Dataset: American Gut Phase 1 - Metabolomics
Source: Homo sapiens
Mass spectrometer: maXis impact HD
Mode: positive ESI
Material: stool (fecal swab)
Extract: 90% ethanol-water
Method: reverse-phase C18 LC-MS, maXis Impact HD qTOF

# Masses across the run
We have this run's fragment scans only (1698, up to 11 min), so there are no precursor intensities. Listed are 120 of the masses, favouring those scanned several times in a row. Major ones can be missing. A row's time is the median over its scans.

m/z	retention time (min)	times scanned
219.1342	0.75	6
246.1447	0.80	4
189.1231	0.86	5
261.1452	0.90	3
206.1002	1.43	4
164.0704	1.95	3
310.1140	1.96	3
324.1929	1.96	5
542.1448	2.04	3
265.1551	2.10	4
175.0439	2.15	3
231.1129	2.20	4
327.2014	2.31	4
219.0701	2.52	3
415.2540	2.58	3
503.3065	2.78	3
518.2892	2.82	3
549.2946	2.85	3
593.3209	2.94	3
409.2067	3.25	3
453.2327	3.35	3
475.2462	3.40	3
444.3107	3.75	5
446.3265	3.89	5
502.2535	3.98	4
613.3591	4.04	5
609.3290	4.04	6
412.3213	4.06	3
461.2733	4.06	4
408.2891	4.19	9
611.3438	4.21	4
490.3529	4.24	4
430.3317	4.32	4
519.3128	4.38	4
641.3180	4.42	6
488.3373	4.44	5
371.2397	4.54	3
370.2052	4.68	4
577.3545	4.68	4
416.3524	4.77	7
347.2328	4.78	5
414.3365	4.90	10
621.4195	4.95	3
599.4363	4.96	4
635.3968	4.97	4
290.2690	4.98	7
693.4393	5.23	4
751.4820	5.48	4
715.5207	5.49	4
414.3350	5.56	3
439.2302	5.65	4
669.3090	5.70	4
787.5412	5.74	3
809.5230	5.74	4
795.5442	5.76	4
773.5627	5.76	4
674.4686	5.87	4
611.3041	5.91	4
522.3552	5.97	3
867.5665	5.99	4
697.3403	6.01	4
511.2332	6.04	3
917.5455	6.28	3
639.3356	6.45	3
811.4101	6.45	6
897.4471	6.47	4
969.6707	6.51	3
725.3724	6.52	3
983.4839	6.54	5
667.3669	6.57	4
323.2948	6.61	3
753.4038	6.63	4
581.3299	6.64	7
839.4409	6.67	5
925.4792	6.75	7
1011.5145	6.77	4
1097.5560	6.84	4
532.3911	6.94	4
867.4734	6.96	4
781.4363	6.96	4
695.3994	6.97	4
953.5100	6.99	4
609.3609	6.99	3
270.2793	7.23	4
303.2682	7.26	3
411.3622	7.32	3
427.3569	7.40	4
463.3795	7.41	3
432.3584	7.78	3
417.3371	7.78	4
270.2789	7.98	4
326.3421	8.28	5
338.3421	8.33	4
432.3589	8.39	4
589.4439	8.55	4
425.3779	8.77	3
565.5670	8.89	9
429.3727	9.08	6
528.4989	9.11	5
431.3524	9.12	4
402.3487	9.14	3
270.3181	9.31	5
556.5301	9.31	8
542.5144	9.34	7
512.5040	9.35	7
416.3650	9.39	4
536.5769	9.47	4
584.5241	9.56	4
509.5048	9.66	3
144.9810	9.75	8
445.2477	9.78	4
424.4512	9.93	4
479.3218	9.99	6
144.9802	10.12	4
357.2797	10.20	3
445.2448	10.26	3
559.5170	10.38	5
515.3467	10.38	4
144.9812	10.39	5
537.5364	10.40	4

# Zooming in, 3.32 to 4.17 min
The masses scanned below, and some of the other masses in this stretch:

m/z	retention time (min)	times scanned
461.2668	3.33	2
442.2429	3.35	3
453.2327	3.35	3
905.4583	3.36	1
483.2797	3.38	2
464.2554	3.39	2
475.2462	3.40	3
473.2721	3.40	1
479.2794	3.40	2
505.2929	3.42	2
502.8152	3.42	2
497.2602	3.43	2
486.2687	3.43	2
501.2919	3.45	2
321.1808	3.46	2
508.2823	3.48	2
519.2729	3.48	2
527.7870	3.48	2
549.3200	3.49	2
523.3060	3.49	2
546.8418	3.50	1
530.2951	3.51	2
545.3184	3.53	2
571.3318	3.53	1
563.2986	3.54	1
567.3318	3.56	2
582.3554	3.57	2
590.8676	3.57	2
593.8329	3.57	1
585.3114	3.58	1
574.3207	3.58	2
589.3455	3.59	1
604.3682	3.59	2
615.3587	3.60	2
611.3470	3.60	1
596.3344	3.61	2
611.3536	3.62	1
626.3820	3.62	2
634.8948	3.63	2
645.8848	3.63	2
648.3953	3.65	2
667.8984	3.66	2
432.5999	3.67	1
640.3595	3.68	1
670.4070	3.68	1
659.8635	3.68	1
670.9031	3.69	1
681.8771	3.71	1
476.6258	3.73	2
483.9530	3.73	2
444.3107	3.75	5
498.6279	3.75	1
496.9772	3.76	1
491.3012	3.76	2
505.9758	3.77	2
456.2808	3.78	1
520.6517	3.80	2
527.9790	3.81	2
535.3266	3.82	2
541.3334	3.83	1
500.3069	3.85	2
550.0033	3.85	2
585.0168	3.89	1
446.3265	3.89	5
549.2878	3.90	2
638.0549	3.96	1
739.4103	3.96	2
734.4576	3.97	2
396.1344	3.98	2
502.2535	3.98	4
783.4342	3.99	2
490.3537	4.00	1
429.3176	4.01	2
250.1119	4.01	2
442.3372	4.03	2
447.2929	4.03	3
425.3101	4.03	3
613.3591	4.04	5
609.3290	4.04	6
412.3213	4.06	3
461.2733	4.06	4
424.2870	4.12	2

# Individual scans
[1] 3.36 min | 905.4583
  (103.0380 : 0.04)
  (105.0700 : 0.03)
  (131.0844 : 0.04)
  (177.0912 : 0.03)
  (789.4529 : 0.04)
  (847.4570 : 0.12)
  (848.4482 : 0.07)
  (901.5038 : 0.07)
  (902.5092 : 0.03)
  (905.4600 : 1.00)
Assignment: Low-mass fragments fit 105.0700 C8H9+, 103.0380 C4H7O3+.

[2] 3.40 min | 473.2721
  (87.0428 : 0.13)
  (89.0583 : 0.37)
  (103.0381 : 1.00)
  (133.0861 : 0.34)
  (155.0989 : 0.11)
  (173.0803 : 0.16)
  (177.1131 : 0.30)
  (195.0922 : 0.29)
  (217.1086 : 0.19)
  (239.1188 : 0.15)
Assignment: Ion formula probably C20H37N6O7+. The call may need more than this one scan.
Structure candidates for C20H36N6O7 [M+H]+, most likely first: CCC(C)C(NC(=O)C(C)NC(=O)C(N)CCC(N)=O)C(=O)NC(C)C(=O)NC(C)C(=O)O (in silico): 0.11 | none of these: 0.89
Peaks: 103.0381: C4H7O3+ | 133.0861: C6H13O3+ | 173.0803: C8H13O4+ | 177.1131: C9H13N4+ | 195.0922: C13H11N2+ | 217.1086: C11H13N4O+ | 239.1188: C15H15N2O+

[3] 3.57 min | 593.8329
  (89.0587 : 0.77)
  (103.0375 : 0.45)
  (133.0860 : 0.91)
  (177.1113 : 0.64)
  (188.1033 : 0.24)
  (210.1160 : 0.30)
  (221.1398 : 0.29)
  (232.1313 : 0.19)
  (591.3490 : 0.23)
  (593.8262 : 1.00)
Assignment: Low-mass fragments fit 133.0860 C6H13O3+, 89.0587 C4H9O2+. Often a marker: 133.0860 (polyethylene glycol unit), 89.0587 (polyethylene glycol unit); isomers are possible.

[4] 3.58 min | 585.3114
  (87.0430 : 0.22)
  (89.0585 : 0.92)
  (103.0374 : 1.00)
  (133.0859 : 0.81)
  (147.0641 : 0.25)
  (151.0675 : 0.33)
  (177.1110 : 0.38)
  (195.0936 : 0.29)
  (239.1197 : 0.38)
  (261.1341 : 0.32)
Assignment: Low-mass fragments fit 133.0859 C6H13O3+, 87.0430 C4H7O2+. Often a marker: 133.0859 (polyethylene glycol unit); isomers are possible.

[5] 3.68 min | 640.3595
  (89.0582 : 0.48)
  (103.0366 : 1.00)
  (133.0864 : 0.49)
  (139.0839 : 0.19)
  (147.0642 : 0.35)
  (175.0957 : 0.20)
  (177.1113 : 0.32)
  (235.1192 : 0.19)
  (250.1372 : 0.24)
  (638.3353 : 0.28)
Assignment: Low-mass fragments fit 133.0864 C6H13O3+. Often a marker: 133.0864 (polyethylene glycol unit); isomers are possible.

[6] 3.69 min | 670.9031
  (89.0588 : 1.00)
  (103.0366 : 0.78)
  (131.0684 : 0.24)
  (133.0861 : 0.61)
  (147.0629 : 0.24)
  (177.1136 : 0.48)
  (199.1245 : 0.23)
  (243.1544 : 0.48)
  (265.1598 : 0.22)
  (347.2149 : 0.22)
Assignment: Low-mass fragments fit 133.0861 C6H13O3+, 89.0588 C4H9O2+. Often a marker: 133.0861 (polyethylene glycol unit), 89.0588 (polyethylene glycol unit); isomers are possible.

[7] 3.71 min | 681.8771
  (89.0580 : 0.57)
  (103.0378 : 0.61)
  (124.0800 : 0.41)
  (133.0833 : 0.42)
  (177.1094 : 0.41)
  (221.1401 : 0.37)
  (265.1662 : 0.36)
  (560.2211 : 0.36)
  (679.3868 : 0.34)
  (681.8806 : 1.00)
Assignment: Low-mass fragments fit 103.0378 C4H7O3+.

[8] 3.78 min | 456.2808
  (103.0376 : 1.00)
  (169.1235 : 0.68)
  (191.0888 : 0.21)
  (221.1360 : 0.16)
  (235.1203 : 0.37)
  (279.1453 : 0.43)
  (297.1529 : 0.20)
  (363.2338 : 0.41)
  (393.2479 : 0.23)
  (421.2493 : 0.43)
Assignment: Not annotated.

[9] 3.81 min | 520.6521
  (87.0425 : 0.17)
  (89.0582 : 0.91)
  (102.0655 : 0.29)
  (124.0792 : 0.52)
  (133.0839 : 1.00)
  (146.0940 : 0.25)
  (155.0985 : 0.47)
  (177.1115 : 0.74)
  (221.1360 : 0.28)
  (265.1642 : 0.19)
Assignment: Low-mass fragments fit 102.0655 C3H8N3O+.

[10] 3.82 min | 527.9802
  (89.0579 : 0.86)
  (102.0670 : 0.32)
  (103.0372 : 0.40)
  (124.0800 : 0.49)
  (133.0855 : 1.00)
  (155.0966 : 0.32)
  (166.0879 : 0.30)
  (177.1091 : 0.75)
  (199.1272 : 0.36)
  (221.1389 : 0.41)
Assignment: Not annotated.

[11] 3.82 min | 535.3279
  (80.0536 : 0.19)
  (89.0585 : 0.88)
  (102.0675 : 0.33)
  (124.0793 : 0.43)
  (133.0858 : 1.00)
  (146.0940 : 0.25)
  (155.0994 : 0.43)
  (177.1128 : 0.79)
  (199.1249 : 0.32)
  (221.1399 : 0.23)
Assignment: Ion formula probably C30H47O8+. A better scan would help confirm this.

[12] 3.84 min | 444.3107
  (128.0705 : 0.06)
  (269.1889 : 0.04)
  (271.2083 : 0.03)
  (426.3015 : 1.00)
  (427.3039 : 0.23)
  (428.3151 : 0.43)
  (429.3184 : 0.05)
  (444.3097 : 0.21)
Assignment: Ion C27H42NO4+, likely [M+H]+ of C27H41NO4; structure open.
Peaks: 128.0705: C6H10NO2+ | 426.3015: C27H40NO3+ | 444.3097: C27H42NO4+ (precursor)

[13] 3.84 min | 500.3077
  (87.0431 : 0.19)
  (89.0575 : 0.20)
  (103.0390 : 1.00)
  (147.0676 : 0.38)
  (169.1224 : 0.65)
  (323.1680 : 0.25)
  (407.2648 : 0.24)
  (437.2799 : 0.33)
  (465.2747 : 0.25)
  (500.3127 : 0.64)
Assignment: Low-mass fragments fit 169.1224 C10H17O2+, 103.0390 C4H7O3+, 87.0431 C4H7O2+.

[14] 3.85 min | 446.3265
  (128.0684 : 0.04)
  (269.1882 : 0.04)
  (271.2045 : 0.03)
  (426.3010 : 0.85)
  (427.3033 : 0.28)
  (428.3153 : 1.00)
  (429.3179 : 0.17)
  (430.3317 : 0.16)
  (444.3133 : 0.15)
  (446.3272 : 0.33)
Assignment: Composition C27H44NO4+; not identified further.

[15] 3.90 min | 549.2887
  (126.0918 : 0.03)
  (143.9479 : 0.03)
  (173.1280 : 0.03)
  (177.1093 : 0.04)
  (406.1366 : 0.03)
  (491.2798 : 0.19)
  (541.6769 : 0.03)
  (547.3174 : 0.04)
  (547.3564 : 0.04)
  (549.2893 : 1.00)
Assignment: Low-mass fragments fit 126.0918 C7H12NO+.

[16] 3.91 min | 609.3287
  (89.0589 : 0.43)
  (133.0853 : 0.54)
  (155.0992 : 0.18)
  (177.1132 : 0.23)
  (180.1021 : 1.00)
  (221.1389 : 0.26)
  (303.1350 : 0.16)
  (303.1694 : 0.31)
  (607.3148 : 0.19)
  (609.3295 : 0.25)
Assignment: Ion C33H45N4O7+, likely [M+H]+ of C33H44N4O7; structure open.
Peaks: 180.1021: C10H14NO2+ | 303.1350: C16H19N2O4+ | 303.1694: C17H23N2O3+ | 609.3295: C33H45N4O7+ (precursor)

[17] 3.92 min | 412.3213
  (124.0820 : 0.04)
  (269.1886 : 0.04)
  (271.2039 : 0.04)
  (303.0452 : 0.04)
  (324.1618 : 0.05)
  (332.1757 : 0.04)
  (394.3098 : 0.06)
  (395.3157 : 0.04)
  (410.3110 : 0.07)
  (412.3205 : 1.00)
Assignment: Ion formula probably C27H42NO2+.

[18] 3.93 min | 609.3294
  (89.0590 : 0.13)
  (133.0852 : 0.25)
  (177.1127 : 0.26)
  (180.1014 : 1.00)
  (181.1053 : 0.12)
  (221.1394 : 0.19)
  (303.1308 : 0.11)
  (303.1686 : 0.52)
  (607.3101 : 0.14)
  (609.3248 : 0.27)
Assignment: Ion C33H45N4O7+, likely [M+H]+ of C33H44N4O7; structure open.
Peaks: 180.1014: C10H14NO2+ | 303.1686: C17H23N2O3+ | 609.3248: C33H45N4O7+ (precursor)

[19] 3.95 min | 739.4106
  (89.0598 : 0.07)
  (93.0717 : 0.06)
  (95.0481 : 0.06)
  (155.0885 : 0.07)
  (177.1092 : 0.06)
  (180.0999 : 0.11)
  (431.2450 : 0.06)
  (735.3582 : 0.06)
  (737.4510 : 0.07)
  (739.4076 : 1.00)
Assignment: Composition C33H64NaO16+; not identified further. Another ion of the same compound would help confirm this.

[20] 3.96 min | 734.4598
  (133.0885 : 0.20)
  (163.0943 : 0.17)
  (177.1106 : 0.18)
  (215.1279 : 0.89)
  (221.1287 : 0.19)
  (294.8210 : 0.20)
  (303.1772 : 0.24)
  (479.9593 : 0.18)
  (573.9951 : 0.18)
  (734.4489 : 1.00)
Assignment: Not annotated.

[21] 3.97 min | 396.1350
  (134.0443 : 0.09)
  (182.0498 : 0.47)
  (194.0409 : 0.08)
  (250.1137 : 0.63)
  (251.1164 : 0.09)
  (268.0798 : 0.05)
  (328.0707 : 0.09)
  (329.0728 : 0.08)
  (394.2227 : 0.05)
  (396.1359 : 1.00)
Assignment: Neutral losses: C5H8 to 328.0707.

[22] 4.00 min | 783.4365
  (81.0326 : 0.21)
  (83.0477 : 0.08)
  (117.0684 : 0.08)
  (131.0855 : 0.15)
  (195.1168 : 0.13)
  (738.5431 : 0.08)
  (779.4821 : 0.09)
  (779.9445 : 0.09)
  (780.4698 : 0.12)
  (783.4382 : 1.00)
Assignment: Ion formula probably C35H68NaO17+. Another ion of the same compound would help confirm this.

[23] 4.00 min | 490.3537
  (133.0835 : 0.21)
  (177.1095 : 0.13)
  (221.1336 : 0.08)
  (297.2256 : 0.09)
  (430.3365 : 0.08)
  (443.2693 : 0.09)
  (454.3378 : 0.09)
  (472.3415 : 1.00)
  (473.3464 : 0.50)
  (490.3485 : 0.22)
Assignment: Ion formula probably C29H48NO5+.
Peaks: 472.3415: C29H46NO4+ | 490.3485: C29H48NO5+ (precursor)

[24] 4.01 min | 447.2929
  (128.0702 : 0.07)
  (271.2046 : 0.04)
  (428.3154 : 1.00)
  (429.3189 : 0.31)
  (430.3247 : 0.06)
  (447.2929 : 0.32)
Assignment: Ion formula probably C21H44NaO8+. Another ion of the same compound would help confirm this. Much of the strong signal is not assigned to this ion.

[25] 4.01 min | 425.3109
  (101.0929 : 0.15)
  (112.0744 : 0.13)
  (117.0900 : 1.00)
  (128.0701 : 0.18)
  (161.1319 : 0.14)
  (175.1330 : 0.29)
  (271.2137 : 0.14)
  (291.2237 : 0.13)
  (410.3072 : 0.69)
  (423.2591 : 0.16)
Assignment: Likely PPG (7), CC(O)COC(C)COC(C)COC(C)COC(C)COC(C)COC(C)CO (C21H44O8, [M+H]+).

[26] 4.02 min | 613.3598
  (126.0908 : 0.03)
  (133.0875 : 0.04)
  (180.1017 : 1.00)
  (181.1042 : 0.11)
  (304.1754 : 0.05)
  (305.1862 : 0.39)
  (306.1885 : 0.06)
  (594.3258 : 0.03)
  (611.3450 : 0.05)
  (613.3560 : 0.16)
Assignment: Ion formula probably C33H49N4O7+.
Peaks: 180.1017: C10H14NO2+ | 304.1754: C14H26NO6+ | 305.1862: C17H25N2O3+ | 613.3560: C33H49N4O7+ (precursor)

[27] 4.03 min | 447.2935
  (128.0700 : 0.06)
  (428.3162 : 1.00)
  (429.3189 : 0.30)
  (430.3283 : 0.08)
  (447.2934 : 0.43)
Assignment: Appears at about the same time as scan 25, and the two masses fit one molecule, C21H44O8, as [M+H]+ there and [M+Na]+ here. So this ion is probably C21H44NaO8+.

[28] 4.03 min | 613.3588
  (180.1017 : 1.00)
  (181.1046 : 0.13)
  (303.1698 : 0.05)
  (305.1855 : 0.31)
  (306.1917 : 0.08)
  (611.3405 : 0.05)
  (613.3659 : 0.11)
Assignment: Ion formula probably C33H49N4O7+.
Peaks: 180.1017: C10H14NO2+ | 303.1698: C17H23N2O3+ | 305.1855: C17H25N2O3+

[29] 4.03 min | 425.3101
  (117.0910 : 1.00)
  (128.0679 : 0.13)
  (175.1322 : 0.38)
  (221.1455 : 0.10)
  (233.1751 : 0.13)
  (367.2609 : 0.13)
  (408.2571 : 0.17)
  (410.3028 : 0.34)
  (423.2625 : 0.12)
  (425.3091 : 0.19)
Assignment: Likely PPG (7), CC(O)COC(C)COC(C)COC(C)COC(C)COC(C)COC(C)CO (C21H44O8, [M+H]+).
Structure candidates for C21H44O8 [M+H]+, most likely first: PPG (7), CC(O)COC(C)COC(C)COC(C)COC(C)COC(C)COC(C)CO: 0.79 | none of these: 0.21
Peaks: 117.0910: C6H13O2+ | 175.1322: C9H19O3+ | 233.1751: C12H25O4+ | 425.3091: C21H45O8+ (precursor)

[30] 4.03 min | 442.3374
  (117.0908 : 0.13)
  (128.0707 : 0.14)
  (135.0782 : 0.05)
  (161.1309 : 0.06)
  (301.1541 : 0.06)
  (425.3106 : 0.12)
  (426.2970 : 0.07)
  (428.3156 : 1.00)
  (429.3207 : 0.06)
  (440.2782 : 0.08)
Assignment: Elutes with scan 25, and the two masses fit one molecule, C21H44O8, as [M+H]+ there and [M+NH4]+ here. That would make the ion C21H48NO8+.

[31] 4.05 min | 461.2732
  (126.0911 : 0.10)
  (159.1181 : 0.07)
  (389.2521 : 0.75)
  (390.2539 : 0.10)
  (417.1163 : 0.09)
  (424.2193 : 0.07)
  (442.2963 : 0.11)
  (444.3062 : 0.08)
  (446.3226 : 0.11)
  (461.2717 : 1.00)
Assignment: Unknown.

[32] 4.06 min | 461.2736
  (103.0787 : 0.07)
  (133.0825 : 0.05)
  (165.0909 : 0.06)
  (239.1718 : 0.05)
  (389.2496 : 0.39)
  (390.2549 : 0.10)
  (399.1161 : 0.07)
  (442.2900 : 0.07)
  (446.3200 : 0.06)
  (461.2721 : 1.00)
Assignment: No annotation.

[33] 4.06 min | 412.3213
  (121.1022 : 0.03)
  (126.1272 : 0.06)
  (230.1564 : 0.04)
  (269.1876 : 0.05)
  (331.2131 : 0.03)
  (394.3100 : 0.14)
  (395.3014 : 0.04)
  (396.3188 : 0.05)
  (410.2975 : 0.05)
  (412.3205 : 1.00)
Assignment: Ion formula probably C27H42NO2+.

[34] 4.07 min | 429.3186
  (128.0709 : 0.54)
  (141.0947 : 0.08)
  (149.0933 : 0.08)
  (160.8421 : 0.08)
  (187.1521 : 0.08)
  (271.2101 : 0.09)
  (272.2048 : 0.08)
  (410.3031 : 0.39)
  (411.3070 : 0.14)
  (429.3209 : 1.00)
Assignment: Low-mass fragments fit 128.0709 C6H10NO2+.

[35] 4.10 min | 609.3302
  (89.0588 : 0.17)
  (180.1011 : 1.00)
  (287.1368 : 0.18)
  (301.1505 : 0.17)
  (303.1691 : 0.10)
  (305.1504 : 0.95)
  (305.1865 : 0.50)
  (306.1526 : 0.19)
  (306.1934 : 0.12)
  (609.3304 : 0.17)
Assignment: Ion formula probably C33H45N4O7+. A better scan would help confirm this.
Structure candidates for C33H44N4O7 [M+H]+, most likely first: CCC1=C(C)C(Cc2[nH]c(Cc3[nH]c(CC4NC(=O)C(C)=C4CCO)c(C)c3CCC(=O)O)c(CCC(=O)O)c2C)NC1=O: 0.19 | CC=C1C(=O)NC(Cc2[nH]c(Cc3[nH]c(=CC4NC(=O)C(C)C4CC)c(=CO)c3CCC(=O)O)c(CCC(=O)O)c2C)C1C: 0.03 | CCC1C(=O)NC(Cc2[nH]c(Cc3[nH]c(C=C4NC(=O)C(C)C4CC)c(C)c3CCC(=O)O)c(CCC(=O)O)c2C)C1=CO: 0.03 | none of these: 0.75
Peaks: 180.1011: C10H14NO2+ | 287.1368: C16H19N2O3+ | 301.1505: C12H21N4O5+ | 303.1691: C17H23N2O3+ | 305.1504: C16H21N2O4+ | 305.1865: C17H25N2O3+ | 306.1934: C17H26N2O3+• | 609.3304: C33H45N4O7+ (precursor)

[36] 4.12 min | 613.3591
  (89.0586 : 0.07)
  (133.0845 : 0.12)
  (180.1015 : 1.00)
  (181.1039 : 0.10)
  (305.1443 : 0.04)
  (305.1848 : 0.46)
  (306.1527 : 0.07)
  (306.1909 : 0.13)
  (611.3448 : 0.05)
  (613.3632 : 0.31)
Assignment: Ion formula probably C33H49N4O7+.
Peaks: 180.1015: C10H14NO2+ | 305.1848: C17H25N2O3+ | 613.3632: C33H49N4O7+ (precursor)

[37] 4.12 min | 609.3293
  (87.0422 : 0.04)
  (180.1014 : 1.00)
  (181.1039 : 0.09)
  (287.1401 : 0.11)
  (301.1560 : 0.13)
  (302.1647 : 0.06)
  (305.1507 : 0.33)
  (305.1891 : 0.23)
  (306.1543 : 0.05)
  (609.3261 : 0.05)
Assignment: Ion formula probably C33H45N4O7+.
Structure candidates for C33H44N4O7 [M+H]+, most likely first: CCC1=C(C)C(Cc2[nH]c(Cc3[nH]c(CC4NC(=O)C(C)=C4CCO)c(C)c3CCC(=O)O)c(CCC(=O)O)c2C)NC1=O: 0.13 | none of these: 0.87
Peaks: 180.1014: C10H14NO2+ | 287.1401: C16H19N2O3+ | 302.1647: C20H20N3+ | 305.1507: C16H21N2O4+ | 305.1891: C22H25O+ | 609.3261: C33H45N4O7+ (precursor)

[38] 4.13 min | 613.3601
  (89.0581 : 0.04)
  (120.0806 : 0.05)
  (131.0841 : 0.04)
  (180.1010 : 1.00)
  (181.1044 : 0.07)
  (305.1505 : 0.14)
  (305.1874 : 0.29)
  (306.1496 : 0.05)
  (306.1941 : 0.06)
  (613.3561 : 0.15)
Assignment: Ion formula probably C33H49N4O7+.
Peaks: 120.0806: C8H10N+ | 180.1010: C10H14NO2+ | 305.1505: C16H21N2O4+ | 305.1874: C20H23N3+• | 306.1496: C20H20NO2+ | 306.1941: C20H24N3+ | 613.3561: C33H49N4O7+ (precursor)

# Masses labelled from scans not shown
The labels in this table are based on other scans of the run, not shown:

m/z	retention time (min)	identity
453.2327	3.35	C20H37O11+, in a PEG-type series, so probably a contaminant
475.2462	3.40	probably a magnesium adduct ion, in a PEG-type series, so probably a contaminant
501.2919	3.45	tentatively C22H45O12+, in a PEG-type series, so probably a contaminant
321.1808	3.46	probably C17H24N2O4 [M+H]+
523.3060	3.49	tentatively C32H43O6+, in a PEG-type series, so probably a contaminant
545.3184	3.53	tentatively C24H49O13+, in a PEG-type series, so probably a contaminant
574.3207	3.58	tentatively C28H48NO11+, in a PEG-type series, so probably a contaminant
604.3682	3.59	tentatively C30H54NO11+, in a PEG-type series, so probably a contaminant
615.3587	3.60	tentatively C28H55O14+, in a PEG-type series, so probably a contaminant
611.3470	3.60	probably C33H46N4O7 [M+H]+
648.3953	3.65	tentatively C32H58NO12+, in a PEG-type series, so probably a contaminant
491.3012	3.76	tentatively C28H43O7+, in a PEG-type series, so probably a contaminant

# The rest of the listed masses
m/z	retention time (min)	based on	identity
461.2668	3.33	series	probably an ethoxylated polymer, one of a series 44.026 Da apart in neutral mass
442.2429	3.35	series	probably an ethoxylated polymer, one of a series 44.026 Da apart in neutral mass
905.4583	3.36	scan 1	no label
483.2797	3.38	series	probably an ethoxylated polymer, one of a series 44.026 Da apart in neutral mass
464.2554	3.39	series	probably an ethoxylated polymer, one of a series 44.026 Da apart in neutral mass
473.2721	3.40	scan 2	tentatively C20H37N6O7+
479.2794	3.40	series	probably an ethoxylated polymer, one of a series 44.026 Da apart in neutral mass
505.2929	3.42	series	probably an ethoxylated polymer, one of a series 44.026 Da apart in neutral mass
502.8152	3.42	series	probably an ethoxylated polymer, one of a series 44.026 Da apart in neutral mass
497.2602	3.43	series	probably an ethoxylated polymer, one of a series 44.026 Da apart in neutral mass
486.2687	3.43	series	probably an ethoxylated polymer, one of a series 44.026 Da apart in neutral mass
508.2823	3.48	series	probably an ethoxylated polymer, one of a series 44.026 Da apart in neutral mass
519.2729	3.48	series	probably an ethoxylated polymer, one of a series 44.026 Da apart in neutral mass
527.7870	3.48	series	probably an ethoxylated polymer, one of a series 44.026 Da apart in neutral mass
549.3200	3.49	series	probably an ethoxylated polymer, one of a series 44.026 Da apart in neutral mass
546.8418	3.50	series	probably an ethoxylated polymer, one of a series 44.026 Da apart in neutral mass
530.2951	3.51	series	probably an ethoxylated polymer, one of a series 44.026 Da apart in neutral mass
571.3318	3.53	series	probably an ethoxylated polymer, one of a series 44.026 Da apart in neutral mass
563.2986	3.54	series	probably an ethoxylated polymer, one of a series 44.026 Da apart in neutral mass
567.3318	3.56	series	probably an ethoxylated polymer, one of a series 44.026 Da apart in neutral mass
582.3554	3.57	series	probably an ethoxylated polymer, one of a series 44.026 Da apart in neutral mass
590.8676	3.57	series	probably an ethoxylated polymer, one of a series 44.026 Da apart in neutral mass
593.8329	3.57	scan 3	no label
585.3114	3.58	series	probably an ethoxylated polymer, one of a series 44.026 Da apart in neutral mass
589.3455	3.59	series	probably an ethoxylated polymer, one of a series 44.026 Da apart in neutral mass
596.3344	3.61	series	probably an ethoxylated polymer, one of a series 44.026 Da apart in neutral mass
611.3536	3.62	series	probably an ethoxylated polymer, one of a series 44.026 Da apart in neutral mass
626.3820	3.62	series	probably an ethoxylated polymer, one of a series 44.026 Da apart in neutral mass
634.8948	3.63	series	probably an ethoxylated polymer, one of a series 44.026 Da apart in neutral mass
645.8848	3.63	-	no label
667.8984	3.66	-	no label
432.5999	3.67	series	probably an ethoxylated polymer, one of a series 44.026 Da apart in neutral mass
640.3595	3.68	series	probably an ethoxylated polymer, one of a series 44.026 Da apart in neutral mass
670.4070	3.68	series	probably an ethoxylated polymer, one of a series 44.026 Da apart in neutral mass
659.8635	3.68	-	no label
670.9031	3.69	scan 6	no label
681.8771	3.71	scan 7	no label
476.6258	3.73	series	probably an ethoxylated polymer, one of a series 44.026 Da apart in neutral mass
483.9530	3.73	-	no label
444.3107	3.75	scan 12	probably C27H41NO4 [M+H]+
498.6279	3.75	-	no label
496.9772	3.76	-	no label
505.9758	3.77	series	probably an ethoxylated polymer, one of a series 44.026 Da apart in neutral mass
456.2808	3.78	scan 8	no label
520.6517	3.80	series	probably an ethoxylated polymer, one of a series 44.026 Da apart in neutral mass
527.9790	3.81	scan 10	no label
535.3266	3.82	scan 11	tentatively C30H47O8+, in a PEG-type series, so probably a contaminant
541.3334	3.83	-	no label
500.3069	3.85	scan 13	no label
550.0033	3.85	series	probably an ethoxylated polymer, one of a series 44.026 Da apart in neutral mass
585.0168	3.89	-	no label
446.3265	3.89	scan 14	probably C27H44NO4+
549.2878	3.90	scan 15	no label
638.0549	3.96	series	probably an ethoxylated polymer, one of a series 44.026 Da apart in neutral mass
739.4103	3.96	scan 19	probably C33H64NaO16+
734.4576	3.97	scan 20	no label
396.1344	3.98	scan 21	no label
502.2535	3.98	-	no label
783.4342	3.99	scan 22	tentatively C35H68NaO17+
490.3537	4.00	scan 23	tentatively C29H48NO5+
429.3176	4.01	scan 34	no label
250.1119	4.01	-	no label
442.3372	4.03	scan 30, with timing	probably [M+NH4]+ of the molecule that gives 425.3101 (likely PPG (7)), usually a lab contaminant
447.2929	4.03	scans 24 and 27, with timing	probably [M+Na]+ of the molecule that gives 425.3101 (likely PPG (7)), usually a lab contaminant
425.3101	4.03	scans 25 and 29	likely PPG (7), C21H44O8 [M+H]+, usually a lab contaminant
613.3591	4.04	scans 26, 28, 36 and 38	tentatively C33H49N4O7+
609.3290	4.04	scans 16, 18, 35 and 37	probably C33H44N4O7 [M+H]+
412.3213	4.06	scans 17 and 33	tentatively C27H42NO2+
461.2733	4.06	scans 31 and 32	no label
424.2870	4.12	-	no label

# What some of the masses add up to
- At 4.03 min, 3 masses probably come from one molecule, likely PPG (7) (C21H44O8), usually a lab contaminant: 425.3101 [M+H]+, 447.2929 [M+Na]+ and 442.3372 [M+NH4]+.